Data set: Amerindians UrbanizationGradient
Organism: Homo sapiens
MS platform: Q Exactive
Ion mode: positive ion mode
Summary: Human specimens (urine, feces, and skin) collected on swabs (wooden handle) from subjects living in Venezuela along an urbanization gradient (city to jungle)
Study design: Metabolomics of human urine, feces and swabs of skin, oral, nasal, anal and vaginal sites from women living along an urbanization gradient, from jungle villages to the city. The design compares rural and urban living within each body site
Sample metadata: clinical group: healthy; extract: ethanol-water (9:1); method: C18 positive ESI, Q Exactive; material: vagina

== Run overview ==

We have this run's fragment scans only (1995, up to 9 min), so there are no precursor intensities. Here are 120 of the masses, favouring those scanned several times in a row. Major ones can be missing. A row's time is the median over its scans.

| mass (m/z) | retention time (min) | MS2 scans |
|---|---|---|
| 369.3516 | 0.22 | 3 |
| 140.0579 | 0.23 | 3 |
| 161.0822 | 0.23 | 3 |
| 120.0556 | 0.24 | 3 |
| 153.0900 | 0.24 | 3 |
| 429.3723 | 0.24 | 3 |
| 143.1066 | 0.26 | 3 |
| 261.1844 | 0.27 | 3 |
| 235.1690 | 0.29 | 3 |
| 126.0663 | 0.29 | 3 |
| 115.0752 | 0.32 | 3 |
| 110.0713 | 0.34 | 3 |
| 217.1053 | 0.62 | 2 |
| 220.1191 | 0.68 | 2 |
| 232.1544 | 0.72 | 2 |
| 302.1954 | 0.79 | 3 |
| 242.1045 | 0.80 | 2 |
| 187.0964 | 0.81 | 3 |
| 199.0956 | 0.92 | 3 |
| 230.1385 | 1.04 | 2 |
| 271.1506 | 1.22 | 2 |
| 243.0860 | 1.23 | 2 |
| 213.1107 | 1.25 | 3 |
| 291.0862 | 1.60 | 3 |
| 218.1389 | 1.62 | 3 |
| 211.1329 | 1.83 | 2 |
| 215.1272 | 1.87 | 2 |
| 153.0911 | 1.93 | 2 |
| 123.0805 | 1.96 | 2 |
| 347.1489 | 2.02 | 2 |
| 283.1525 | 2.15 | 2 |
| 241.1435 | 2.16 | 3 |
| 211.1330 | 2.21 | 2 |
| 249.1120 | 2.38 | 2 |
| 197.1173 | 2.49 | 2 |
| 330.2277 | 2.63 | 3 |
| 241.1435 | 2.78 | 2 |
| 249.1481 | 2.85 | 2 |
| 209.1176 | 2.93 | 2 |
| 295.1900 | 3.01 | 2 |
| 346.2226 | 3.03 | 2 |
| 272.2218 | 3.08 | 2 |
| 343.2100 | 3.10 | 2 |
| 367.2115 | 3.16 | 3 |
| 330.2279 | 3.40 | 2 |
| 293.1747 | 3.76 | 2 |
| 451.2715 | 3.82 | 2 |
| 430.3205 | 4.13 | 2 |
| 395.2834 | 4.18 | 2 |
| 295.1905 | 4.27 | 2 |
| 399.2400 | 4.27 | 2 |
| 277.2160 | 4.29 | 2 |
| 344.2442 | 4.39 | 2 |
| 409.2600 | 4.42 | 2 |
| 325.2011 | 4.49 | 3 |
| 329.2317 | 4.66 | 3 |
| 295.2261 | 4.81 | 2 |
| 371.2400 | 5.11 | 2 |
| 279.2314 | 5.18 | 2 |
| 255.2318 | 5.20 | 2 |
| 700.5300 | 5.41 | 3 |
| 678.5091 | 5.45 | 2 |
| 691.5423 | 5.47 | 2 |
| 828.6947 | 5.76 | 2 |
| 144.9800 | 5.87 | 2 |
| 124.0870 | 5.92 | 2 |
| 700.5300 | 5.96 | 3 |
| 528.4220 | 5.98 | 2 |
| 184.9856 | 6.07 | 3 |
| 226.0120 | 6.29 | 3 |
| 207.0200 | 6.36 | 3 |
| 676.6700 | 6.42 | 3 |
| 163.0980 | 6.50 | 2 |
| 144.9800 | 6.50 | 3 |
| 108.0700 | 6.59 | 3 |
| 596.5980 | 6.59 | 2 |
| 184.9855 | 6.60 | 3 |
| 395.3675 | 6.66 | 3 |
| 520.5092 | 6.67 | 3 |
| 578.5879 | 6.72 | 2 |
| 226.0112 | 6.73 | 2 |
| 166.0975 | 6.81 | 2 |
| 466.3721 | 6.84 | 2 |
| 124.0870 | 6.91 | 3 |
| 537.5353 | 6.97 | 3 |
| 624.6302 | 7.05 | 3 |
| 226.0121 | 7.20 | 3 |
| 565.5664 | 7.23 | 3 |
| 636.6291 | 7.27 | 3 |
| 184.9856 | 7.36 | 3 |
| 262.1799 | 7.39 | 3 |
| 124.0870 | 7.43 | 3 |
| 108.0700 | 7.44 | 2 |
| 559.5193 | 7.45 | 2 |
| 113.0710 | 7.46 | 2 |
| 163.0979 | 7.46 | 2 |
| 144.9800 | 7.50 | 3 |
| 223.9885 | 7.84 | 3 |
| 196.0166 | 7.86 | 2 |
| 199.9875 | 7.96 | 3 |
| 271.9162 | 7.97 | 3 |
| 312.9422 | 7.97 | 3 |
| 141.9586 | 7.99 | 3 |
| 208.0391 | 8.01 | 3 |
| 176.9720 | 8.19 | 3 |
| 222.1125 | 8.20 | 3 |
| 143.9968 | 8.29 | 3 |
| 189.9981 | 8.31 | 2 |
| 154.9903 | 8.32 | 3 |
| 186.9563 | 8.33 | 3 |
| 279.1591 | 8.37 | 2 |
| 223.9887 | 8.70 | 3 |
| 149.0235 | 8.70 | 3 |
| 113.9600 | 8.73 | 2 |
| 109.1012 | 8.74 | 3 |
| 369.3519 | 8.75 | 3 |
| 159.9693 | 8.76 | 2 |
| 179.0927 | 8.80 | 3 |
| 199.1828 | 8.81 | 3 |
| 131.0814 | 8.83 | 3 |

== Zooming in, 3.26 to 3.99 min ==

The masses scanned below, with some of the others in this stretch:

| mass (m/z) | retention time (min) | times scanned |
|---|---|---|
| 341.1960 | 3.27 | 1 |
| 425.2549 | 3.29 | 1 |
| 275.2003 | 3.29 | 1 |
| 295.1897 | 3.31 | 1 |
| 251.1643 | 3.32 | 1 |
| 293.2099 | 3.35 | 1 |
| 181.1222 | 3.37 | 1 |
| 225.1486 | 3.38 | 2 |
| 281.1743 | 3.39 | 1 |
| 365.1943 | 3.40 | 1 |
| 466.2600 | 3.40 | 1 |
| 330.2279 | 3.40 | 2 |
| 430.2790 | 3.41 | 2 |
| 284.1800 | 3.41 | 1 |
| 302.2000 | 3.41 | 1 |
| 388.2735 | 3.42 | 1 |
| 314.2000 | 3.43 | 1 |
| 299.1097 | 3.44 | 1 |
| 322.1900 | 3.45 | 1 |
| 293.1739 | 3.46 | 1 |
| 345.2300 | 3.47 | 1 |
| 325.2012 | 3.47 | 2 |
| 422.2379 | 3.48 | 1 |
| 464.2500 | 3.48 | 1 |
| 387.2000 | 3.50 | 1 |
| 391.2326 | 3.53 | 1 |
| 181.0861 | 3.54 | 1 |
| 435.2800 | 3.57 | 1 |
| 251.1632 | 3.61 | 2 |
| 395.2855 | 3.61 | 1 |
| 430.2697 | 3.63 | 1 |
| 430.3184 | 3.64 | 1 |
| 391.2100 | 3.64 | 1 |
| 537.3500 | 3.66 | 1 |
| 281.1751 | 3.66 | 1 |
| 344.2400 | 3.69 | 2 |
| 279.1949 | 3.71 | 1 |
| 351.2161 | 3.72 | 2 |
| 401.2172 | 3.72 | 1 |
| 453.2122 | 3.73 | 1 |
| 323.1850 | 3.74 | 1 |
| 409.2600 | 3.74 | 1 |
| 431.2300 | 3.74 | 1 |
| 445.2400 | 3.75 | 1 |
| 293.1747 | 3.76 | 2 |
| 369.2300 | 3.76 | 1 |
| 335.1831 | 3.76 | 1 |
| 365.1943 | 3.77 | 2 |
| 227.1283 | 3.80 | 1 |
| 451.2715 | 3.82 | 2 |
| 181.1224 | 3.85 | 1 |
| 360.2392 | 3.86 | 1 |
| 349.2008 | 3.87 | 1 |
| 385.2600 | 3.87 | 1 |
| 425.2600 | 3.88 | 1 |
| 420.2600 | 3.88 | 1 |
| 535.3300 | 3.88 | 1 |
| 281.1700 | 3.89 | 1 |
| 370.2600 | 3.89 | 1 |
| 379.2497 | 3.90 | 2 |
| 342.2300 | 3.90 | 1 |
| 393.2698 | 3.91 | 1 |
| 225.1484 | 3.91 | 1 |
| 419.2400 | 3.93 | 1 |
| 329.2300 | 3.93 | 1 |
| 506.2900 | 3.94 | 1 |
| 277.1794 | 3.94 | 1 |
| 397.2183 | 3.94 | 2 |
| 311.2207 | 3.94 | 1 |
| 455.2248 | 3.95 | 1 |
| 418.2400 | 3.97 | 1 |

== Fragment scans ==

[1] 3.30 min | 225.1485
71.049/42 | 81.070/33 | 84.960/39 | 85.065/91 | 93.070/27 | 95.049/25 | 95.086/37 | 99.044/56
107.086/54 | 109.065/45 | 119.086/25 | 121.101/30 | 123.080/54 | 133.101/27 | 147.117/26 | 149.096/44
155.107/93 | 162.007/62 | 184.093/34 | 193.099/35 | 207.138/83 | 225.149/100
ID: The ion is C13H21O3+. (p = 1.00).
Peaks: 71.049 C4H7O+; 81.070 C6H9+; 85.065 C5H9O+; 93.070 C7H9+; 95.049 C6H7O+; 95.086 C7H11+; 99.044 C5H7O2+; 107.086 C8H11+; 109.065 C7H9O+; 119.086 C9H11+; 147.117 C11H15+ loss of C2H6O3; 149.096 C10H13O+ loss of C3H8O2; 155.107 C9H15O2+ loss of C4H6O; 207.138 C13H19O2+ loss of H2O; 225.149 precursor

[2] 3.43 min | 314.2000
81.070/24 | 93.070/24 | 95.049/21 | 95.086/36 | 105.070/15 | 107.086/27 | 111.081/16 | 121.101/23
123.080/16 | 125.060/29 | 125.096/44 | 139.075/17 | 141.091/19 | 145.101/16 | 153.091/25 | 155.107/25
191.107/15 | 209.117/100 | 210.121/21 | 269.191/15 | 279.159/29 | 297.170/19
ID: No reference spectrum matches. Formula: undetermined. By mass alone: 107.086 C8H11+, 105.070 C8H9+, 95.086 C7H11+, 93.070 C7H9+, 81.070 C6H9+.

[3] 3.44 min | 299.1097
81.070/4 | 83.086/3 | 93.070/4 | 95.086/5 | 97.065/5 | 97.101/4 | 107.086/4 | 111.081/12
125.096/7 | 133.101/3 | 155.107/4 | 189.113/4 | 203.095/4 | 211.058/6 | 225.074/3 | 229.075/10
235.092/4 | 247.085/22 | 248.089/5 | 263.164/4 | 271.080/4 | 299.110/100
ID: Ion formula probably C12H20NaO7+. (p = 0.90).
Peaks: 81.070 C6H9+; 83.086 C6H11+; 93.070 C7H9+; 95.086 C7H11+; 97.065 C6H9O+; 97.101 C7H13+; 107.086 C8H11+; 111.081 C7H11O+; 155.107 C9H15O2+; 189.113 C9H17O4+; 211.058 C8H12NaO5+ loss of C4H8O2; 225.074 C9H14NaO5+ loss of C3H6O2; 271.080 C10H16NaO7+ loss of C2H4; 299.110 precursor

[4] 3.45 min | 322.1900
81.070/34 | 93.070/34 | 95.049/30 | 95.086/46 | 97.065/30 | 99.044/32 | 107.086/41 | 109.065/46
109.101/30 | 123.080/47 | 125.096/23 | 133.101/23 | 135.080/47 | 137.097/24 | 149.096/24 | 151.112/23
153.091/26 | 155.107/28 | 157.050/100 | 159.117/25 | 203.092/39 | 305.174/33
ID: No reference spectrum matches. Formula: undetermined. By mass alone: 159.117 C12H15+, 137.097 C9H13O+, 109.101 C8H13+, 107.086 C8H11+, 95.086 C7H11+, 93.070 C7H9+, 81.070 C6H9+.

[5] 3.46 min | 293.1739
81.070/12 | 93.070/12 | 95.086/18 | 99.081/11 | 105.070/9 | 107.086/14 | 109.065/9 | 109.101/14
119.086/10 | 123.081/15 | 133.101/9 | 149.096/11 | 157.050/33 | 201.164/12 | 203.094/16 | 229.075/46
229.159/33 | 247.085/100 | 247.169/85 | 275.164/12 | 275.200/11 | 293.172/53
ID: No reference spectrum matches. Formula: undetermined. Losses from the precursor: H2O to 275.164, CH2O2 to 247.169, CH2O2 + H2O to 229.159. By mass alone: 119.086 C9H11+, 109.101 C8H13+, 107.086 C8H11+, 105.070 C8H9+, 95.086 C7H11+, 93.070 C7H9+, 81.070 C6H9+.

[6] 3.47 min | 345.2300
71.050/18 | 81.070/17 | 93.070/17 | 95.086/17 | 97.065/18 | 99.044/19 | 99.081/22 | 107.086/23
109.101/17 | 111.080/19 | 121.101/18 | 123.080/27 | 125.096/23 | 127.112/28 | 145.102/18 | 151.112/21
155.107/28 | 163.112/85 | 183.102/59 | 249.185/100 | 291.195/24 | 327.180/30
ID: Likely formula C18H32O6 ([M+H]+, ion C18H33O6+). (p = 0.87).
Peaks: 71.050 C4H7O+; 81.070 C6H9+; 93.070 C7H9+; 95.086 C7H11+; 97.065 C6H9O+; 99.044 C5H7O2+; 99.081 C6H11O+; 107.086 C8H11+; 109.101 C8H13+; 111.080 C7H11O+; 127.112 C8H15O+; 145.102 C11H13+; 151.112 C10H15O+; 155.107 C9H15O2+; 163.112 C11H15O+; 183.102 C10H15O3+; 249.185 C16H25O2+; 291.195 C18H27O3+ loss of 3 H2O
Chance of each structure for C18H32O6 [M+H]+: delta10-13-PhytoF, CCC1OC(C(O)C=CC(O)CCCCCCCC(=O)O)CC1O, p=0.06; delta14-9-PhytoF, CCC(O)C=CC(O)C1CC(O)C(CCCCCCCC(=O)O)O1, p=0.04; none of these, p=0.90

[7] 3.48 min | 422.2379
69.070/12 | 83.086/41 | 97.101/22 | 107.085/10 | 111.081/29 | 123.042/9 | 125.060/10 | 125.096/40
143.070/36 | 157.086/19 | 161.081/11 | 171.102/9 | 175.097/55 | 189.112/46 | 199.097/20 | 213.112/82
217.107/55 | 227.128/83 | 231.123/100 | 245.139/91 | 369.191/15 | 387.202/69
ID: Ion formula probably C19H36NO9+.
Peaks: 69.070 C5H9+; 83.086 C6H11+; 97.101 C7H13+; 107.085 C8H11+; 111.081 C7H11O+; 125.060 C7H9O2+; 143.070 C7H11O3+; 157.086 C8H13O3+; 161.081 C7H13O4+; 171.102 C9H15O3+; 175.097 C8H15O4+; 189.112 C9H17O4+; 199.097 C10H15O4+; 213.112 C11H17O4+; 217.107 C10H17O5+; 227.128 C12H19O4+; 231.123 C11H19O5+; 245.139 C12H21O5+; 369.191 C19H29O7+ loss of 2 H2O + NH3; 387.202 C19H31O8+ loss of H2O + NH3

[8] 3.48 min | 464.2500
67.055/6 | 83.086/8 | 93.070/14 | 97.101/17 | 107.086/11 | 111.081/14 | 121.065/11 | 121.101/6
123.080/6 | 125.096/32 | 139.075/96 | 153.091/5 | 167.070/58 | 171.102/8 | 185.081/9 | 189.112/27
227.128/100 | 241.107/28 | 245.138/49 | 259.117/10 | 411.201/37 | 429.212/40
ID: Ion formula probably C21H38NO10+.
Peaks: 67.055 C5H7+; 83.086 C6H11+; 93.070 C7H9+; 97.101 C7H13+; 107.086 C8H11+; 111.081 C7H11O+; 121.065 C8H9O+; 139.075 C8H11O2+; 153.091 C9H13O2+; 167.070 C9H11O3+; 171.102 C9H15O3+; 185.081 C9H13O4+; 189.112 C9H17O4+; 227.128 C12H19O4+; 241.107 C12H17O5+; 245.138 C12H21O5+; 259.117 C12H19O6+; 411.201 C21H31O8+ loss of 2 H2O + NH3; 429.212 C21H33O9+ loss of H2O + NH3

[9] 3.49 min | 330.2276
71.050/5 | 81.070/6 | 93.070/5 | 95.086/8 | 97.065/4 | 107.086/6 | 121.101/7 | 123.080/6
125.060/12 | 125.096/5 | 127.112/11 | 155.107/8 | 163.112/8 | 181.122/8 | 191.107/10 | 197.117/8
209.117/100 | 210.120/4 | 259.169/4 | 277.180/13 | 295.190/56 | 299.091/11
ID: Likely formula C17H28O5 ([M+NH4]+, ion C17H32NO5+). Some main peaks are unassigned, so the spectrum may be mixed.

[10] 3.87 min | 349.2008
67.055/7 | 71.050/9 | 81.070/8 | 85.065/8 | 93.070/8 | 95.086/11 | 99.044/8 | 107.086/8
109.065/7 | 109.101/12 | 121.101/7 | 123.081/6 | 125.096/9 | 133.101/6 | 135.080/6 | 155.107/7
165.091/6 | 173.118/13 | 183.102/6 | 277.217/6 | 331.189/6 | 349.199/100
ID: Ion formula probably C18H30NaO5+. (p = 0.67).
Peaks: 67.055 C5H7+; 71.050 C4H7O+; 81.070 C6H9+; 85.065 C5H9O+; 93.070 C7H9+; 95.086 C7H11+; 99.044 C5H7O2+; 107.086 C8H11+; 109.065 C7H9O+; 109.101 C8H13+; 135.080 C9H11O+; 155.107 C9H15O2+; 165.091 C10H13O2+; 173.118 C9H17O3+; 183.102 C10H15O3+; 331.189 C18H28NaO4+ loss of H2O; 349.199 precursor

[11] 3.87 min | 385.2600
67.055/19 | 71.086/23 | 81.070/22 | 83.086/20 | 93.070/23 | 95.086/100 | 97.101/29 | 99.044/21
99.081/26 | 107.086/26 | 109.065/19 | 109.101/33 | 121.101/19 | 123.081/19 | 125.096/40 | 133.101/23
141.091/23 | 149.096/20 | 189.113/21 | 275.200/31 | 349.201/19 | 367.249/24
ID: Ion formula probably C21H37O6+. (p = 0.56).
Peaks: 67.055 C5H7+; 71.086 C5H11+; 81.070 C6H9+; 83.086 C6H11+; 93.070 C7H9+; 95.086 C7H11+; 97.101 C7H13+; 99.044 C5H7O2+; 99.081 C6H11O+; 107.086 C8H11+; 109.065 C7H9O+; 109.101 C8H13+; 141.091 C8H13O2+; 149.096 C10H13O+; 189.113 C9H17O4+; 275.200 C18H27O2+; 367.249 C21H35O5+ loss of H2O

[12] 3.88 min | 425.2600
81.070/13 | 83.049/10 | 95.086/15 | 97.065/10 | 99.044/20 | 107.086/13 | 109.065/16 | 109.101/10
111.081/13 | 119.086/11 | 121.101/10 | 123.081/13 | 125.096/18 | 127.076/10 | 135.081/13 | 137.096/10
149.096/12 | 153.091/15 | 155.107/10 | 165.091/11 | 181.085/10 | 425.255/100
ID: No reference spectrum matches. Formula: undetermined. By mass alone: 119.086 C9H11+, 111.081 C7H11O+, 109.101 C8H13+, 107.086 C8H11+, 95.086 C7H11+, 81.070 C6H9+.

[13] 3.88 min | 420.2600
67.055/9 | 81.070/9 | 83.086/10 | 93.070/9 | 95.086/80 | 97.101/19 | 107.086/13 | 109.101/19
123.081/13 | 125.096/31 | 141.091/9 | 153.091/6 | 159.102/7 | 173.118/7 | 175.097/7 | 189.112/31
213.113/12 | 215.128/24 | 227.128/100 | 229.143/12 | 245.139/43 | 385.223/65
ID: Ion formula probably C20H38NO8+.
Peaks: 67.055 C5H7+; 81.070 C6H9+; 83.086 C6H11+; 93.070 C7H9+; 95.086 C7H11+; 97.101 C7H13+; 107.086 C8H11+; 109.101 C8H13+; 141.091 C8H13O2+; 153.091 C9H13O2+; 159.102 C8H15O3+; 173.118 C9H17O3+; 175.097 C8H15O4+; 189.112 C9H17O4+; 213.113 C11H17O4+; 215.128 C11H19O4+; 227.128 C12H19O4+; 229.143 C12H21O4+; 245.139 C12H21O5+; 385.223 C20H33O7+ loss of H2O + NH3

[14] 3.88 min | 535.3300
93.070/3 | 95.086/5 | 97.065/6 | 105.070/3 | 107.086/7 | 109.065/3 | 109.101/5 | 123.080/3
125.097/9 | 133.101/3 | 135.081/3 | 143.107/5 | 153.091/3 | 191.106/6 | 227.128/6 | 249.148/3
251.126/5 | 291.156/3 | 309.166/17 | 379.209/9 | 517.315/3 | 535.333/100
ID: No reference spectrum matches. Formula: undetermined. By mass alone: 109.101 C8H13+, 107.086 C8H11+, 105.070 C8H9+, 95.086 C7H11+, 93.070 C7H9+.

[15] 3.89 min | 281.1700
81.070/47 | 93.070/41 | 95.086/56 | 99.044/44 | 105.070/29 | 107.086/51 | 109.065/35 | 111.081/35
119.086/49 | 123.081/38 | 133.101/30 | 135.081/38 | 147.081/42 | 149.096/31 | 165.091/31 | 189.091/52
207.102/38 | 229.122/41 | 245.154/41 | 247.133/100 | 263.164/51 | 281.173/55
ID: Ion formula probably C14H26NaO4+. A better scan would help confirm this. (p = 0.90).
Peaks: 81.070 C6H9+; 93.070 C7H9+; 95.086 C7H11+; 99.044 C5H7O2+; 105.070 C8H9+; 107.086 C8H11+; 109.065 C7H9O+; 111.081 C7H11O+; 119.086 C9H11+; 135.081 C9H11O+; 147.081 C10H11O+; 149.096 C10H13O+; 281.173 precursor
Chance of each structure for C14H26O4 [M+Na]+: Tetradecanedioic acid, O=C(O)CCCCCCCCCCCCC(=O)O, p=0.14; none of these, p=0.86

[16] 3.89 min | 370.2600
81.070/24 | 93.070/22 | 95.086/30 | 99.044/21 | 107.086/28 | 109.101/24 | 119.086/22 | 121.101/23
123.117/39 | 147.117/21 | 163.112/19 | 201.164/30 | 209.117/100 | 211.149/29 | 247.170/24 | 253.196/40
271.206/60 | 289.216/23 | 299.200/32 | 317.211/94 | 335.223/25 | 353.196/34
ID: Ion formula probably C20H36NO5+. (p = 0.59).
Peaks: 81.070 C6H9+; 93.070 C7H9+; 95.086 C7H11+; 99.044 C5H7O2+; 107.086 C8H11+; 109.101 C8H13+; 119.086 C9H11+; 123.117 C9H15+; 147.117 C11H15+; 163.112 C11H15O+; 201.164 C15H21+; 209.117 C12H17O3+; 253.196 C19H25+; 271.206 C19H27O+; 289.216 C19H29O2+; 299.200 C20H27O2+; 317.211 C20H29O3+ loss of 2 H2O + NH3; 335.223 C20H31O4+ loss of H2O + NH3

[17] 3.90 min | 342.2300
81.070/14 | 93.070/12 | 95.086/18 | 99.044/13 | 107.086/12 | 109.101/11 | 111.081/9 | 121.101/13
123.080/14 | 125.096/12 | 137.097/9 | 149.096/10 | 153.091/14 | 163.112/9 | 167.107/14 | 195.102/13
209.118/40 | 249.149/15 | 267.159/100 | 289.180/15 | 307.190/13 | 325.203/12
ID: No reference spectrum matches. Formula: undetermined. Losses from the precursor: NH3 to 325.203. By mass alone: 109.101 C8H13+, 107.086 C8H11+, 95.086 C7H11+, 93.070 C7H9+, 81.070 C6H9+.

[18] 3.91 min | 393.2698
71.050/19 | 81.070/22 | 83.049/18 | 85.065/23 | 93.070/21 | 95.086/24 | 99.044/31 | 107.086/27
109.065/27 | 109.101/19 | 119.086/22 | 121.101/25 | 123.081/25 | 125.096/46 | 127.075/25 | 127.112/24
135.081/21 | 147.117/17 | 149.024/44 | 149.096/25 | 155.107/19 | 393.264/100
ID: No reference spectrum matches. Formula: undetermined. By mass alone: 147.117 C11H15+, 119.086 C9H11+, 109.101 C8H13+, 107.086 C8H11+, 95.086 C7H11+, 93.070 C7H9+, 81.070 C6H9+.

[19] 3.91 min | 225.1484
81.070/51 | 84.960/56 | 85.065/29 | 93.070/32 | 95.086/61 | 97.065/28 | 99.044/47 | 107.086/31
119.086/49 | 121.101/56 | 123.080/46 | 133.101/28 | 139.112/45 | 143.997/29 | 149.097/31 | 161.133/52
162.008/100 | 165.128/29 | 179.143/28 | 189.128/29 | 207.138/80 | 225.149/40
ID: Likely formula C13H20O3 ([M+H]+, ion C13H21O3+). (p = 0.72).
Peaks: 81.070 C6H9+; 85.065 C5H9O+; 93.070 C7H9+; 95.086 C7H11+; 97.065 C6H9O+; 99.044 C5H7O2+; 107.086 C8H11+; 119.086 C9H11+; 139.112 C9H15O+ loss of C4H6O2; 149.097 C10H13O+ loss of C3H8O2; 161.133 C12H17+ loss of CH2O2 + H2O; 165.128 C11H17O+ loss of C2H4O2; 179.143 C12H19O+ loss of CH2O2; 189.128 C13H17O+ loss of 2 H2O; 207.138 C13H19O2+ loss of H2O; 225.149 precursor

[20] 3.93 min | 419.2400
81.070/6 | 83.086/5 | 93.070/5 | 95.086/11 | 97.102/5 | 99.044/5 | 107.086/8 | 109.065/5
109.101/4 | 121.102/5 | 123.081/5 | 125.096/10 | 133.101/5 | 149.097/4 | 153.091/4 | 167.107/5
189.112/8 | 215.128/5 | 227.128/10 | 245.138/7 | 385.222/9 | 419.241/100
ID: Ion formula probably C22H36NaO6+. Another ion of the same compound would help confirm this. (p = 0.53).
Peaks: 81.070 C6H9+; 83.086 C6H11+; 93.070 C7H9+; 95.086 C7H11+; 97.102 C7H13+; 99.044 C5H7O2+; 107.086 C8H11+; 109.065 C7H9O+; 109.101 C8H13+; 149.097 C10H13O+; 153.091 C9H13O2+; 167.107 C10H15O2+; 189.112 C9H17O4+; 215.128 C11H19O4+; 227.128 C12H19O4+; 419.241 precursor

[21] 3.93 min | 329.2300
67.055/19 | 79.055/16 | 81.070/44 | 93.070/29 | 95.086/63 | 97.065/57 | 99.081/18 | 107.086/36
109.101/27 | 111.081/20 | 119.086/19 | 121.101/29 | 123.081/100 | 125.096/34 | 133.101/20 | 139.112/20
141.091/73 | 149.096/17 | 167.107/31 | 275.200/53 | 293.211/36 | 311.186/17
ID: A weak lead: FA 18:2;O3, C18H32O5, [M+H]+. (p = 0.67).
Peaks: 67.055 C5H7+; 79.055 C6H7+; 81.070 C6H9+; 93.070 C7H9+; 95.086 C7H11+; 97.065 C6H9O+; 99.081 C6H11O+; 107.086 C8H11+; 109.101 C8H13+; 111.081 C7H11O+; 119.086 C9H11+; 139.112 C9H15O+; 141.091 C8H13O2+; 149.096 C10H13O+; 167.107 C10H15O2+; 275.200 C18H27O2+ loss of 3 H2O; 293.211 C18H29O3+ loss of 2 H2O

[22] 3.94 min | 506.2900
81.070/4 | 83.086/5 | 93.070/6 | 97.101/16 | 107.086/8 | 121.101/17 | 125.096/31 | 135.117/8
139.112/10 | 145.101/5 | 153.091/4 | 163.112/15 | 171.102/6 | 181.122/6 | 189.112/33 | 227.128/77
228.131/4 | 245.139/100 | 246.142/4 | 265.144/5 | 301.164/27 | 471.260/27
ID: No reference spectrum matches. Ranked ion formulas (unconfirmed): C28H44NO5S+, score 0.20. By mass alone: 145.101 C11H13+, 135.117 C10H15+, 107.086 C8H11+, 97.101 C7H13+, 93.070 C7H9+.

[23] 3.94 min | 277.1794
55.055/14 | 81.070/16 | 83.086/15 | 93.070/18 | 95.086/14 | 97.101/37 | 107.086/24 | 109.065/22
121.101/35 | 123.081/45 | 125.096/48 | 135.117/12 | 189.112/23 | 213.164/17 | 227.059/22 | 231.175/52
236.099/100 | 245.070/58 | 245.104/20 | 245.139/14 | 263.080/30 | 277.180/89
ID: The ion is C17H25O3+. (p = 1.00).
Peaks: 55.055 C4H7+; 81.070 C6H9+; 83.086 C6H11+; 93.070 C7H9+; 95.086 C7H11+; 97.101 C7H13+; 107.086 C8H11+; 109.065 C7H9O+; 135.117 C10H15+; 213.164 C16H21+ loss of CH2O2 + H2O; 231.175 C16H23O+ loss of CH2O2; 277.180 precursor
Chance of each structure for C17H24O3 [M+H]+: 13-Keto-8(14)-Podocarpen-18-oic acid, CC1(C(=O)O)CCCC2(C)C3CCC(=O)C=C3CCC12, p=0.44; none of these, p=0.56

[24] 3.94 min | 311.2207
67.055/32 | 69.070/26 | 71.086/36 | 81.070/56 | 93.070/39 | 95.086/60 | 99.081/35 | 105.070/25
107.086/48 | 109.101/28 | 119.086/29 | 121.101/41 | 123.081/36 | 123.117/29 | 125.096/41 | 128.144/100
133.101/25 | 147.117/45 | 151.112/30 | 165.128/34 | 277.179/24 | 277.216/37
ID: Likely formula C18H30O4 ([M+H]+, ion C18H31O4+). (p = 0.84).
Peaks: 67.055 C5H7+; 69.070 C5H9+; 71.086 C5H11+; 81.070 C6H9+; 93.070 C7H9+; 95.086 C7H11+; 99.081 C6H11O+; 105.070 C8H9+; 107.086 C8H11+; 109.101 C8H13+; 119.086 C9H11+; 123.117 C9H15+; 147.117 C11H15+; 151.112 C10H15O+; 165.128 C11H17O+; 277.179 C17H25O3+

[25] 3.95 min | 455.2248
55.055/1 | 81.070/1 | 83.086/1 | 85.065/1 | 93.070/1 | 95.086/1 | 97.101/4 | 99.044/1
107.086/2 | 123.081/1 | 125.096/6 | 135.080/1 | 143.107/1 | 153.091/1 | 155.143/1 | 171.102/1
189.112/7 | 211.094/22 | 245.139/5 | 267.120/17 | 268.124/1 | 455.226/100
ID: Ion formula probably C21H36NaO9+.
Peaks: 81.070 C6H9+; 83.086 C6H11+; 97.101 C7H13+; 107.086 C8H11+; 135.080 C9H11O+; 153.091 C9H13O2+; 155.143 C10H19O+; 171.102 C9H15O3+; 189.112 C9H17O4+; 211.094 C9H16NaO4+; 245.139 C12H21O5+; 267.120 C12H20NaO5+; 455.226 precursor

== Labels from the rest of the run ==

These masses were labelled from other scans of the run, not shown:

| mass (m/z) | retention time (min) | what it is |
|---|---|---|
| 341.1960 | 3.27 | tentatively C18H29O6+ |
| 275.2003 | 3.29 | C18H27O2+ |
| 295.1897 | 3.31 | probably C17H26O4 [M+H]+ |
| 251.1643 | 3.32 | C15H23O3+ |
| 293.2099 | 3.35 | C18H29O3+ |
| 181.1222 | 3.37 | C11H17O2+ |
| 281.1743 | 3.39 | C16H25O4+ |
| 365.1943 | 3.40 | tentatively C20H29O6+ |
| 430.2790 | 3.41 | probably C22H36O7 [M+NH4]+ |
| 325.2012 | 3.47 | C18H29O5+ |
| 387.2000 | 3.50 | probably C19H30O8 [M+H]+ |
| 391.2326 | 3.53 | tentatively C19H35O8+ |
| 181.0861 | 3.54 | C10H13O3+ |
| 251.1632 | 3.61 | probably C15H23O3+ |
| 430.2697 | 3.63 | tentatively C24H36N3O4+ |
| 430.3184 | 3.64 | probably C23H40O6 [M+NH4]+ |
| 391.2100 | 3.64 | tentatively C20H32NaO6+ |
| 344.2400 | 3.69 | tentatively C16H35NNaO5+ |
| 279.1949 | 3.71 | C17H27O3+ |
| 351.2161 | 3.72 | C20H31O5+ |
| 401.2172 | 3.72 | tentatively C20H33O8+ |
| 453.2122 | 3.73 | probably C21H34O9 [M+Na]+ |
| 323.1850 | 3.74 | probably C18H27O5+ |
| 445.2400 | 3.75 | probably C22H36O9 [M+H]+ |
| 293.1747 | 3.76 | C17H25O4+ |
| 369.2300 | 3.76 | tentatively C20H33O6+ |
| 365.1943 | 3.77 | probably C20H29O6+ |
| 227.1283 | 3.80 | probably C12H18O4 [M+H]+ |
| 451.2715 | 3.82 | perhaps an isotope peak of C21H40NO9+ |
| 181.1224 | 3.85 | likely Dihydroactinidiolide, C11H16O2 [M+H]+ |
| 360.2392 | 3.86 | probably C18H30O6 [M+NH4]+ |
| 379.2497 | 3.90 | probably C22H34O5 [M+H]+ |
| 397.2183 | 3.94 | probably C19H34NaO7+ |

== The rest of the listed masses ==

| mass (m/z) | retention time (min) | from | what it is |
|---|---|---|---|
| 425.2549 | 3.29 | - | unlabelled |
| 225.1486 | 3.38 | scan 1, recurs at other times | C13H21O3+ (perhaps background, or a peak's tail) |
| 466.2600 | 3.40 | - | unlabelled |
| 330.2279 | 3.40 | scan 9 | probably C17H28O5 [M+NH4]+ (the spectrum may be mixed) |
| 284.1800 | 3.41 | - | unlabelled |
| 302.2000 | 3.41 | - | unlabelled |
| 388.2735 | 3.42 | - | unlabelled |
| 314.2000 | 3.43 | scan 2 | unlabelled |
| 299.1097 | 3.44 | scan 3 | tentatively C12H20NaO7+ |
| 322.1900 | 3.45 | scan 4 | unlabelled |
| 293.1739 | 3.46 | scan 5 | unlabelled |
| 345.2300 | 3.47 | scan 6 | probably C18H32O6 [M+H]+ |
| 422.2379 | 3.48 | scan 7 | tentatively C19H36NO9+ |
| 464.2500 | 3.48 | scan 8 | tentatively C21H38NO10+ |
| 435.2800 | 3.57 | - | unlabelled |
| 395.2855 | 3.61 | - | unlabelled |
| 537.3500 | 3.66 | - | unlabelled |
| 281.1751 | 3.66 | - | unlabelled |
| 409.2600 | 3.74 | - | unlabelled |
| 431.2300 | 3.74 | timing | probably [M+H]+ of the molecule that gives 453.2122 (C21H34O9) |
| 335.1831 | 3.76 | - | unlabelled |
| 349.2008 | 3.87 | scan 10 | tentatively C18H30NaO5+ |
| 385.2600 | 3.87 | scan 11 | tentatively C21H37O6+ |
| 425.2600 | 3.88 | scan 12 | unlabelled |
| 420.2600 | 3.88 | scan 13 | tentatively C20H38NO8+ |
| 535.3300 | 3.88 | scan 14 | unlabelled |
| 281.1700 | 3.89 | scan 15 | tentatively C14H26NaO4+ |
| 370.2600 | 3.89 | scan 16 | tentatively C20H36NO5+ |
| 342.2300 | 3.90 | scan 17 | unlabelled |
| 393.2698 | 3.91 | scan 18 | unlabelled |
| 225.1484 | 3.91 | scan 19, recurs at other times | probably C13H20O3 [M+H]+ (perhaps background, or a peak's tail) |
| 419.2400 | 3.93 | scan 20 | tentatively C22H36NaO6+ |
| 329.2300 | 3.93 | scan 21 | tentatively FA 18:2;O3, C18H32O5 [M+H]+ |
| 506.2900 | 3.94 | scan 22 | unlabelled |
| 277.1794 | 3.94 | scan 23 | C17H25O3+ |
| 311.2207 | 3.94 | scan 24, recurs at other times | probably C18H30O4 [M+H]+ (perhaps background, or a peak's tail) |
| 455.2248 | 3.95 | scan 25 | tentatively C21H36NaO9+ |
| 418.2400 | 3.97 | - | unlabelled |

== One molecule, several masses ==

- At 3.73 min, 2 masses probably come from one molecule, C21H34O9: 453.2122 [M+Na]+ and 431.2300 [M+H]+.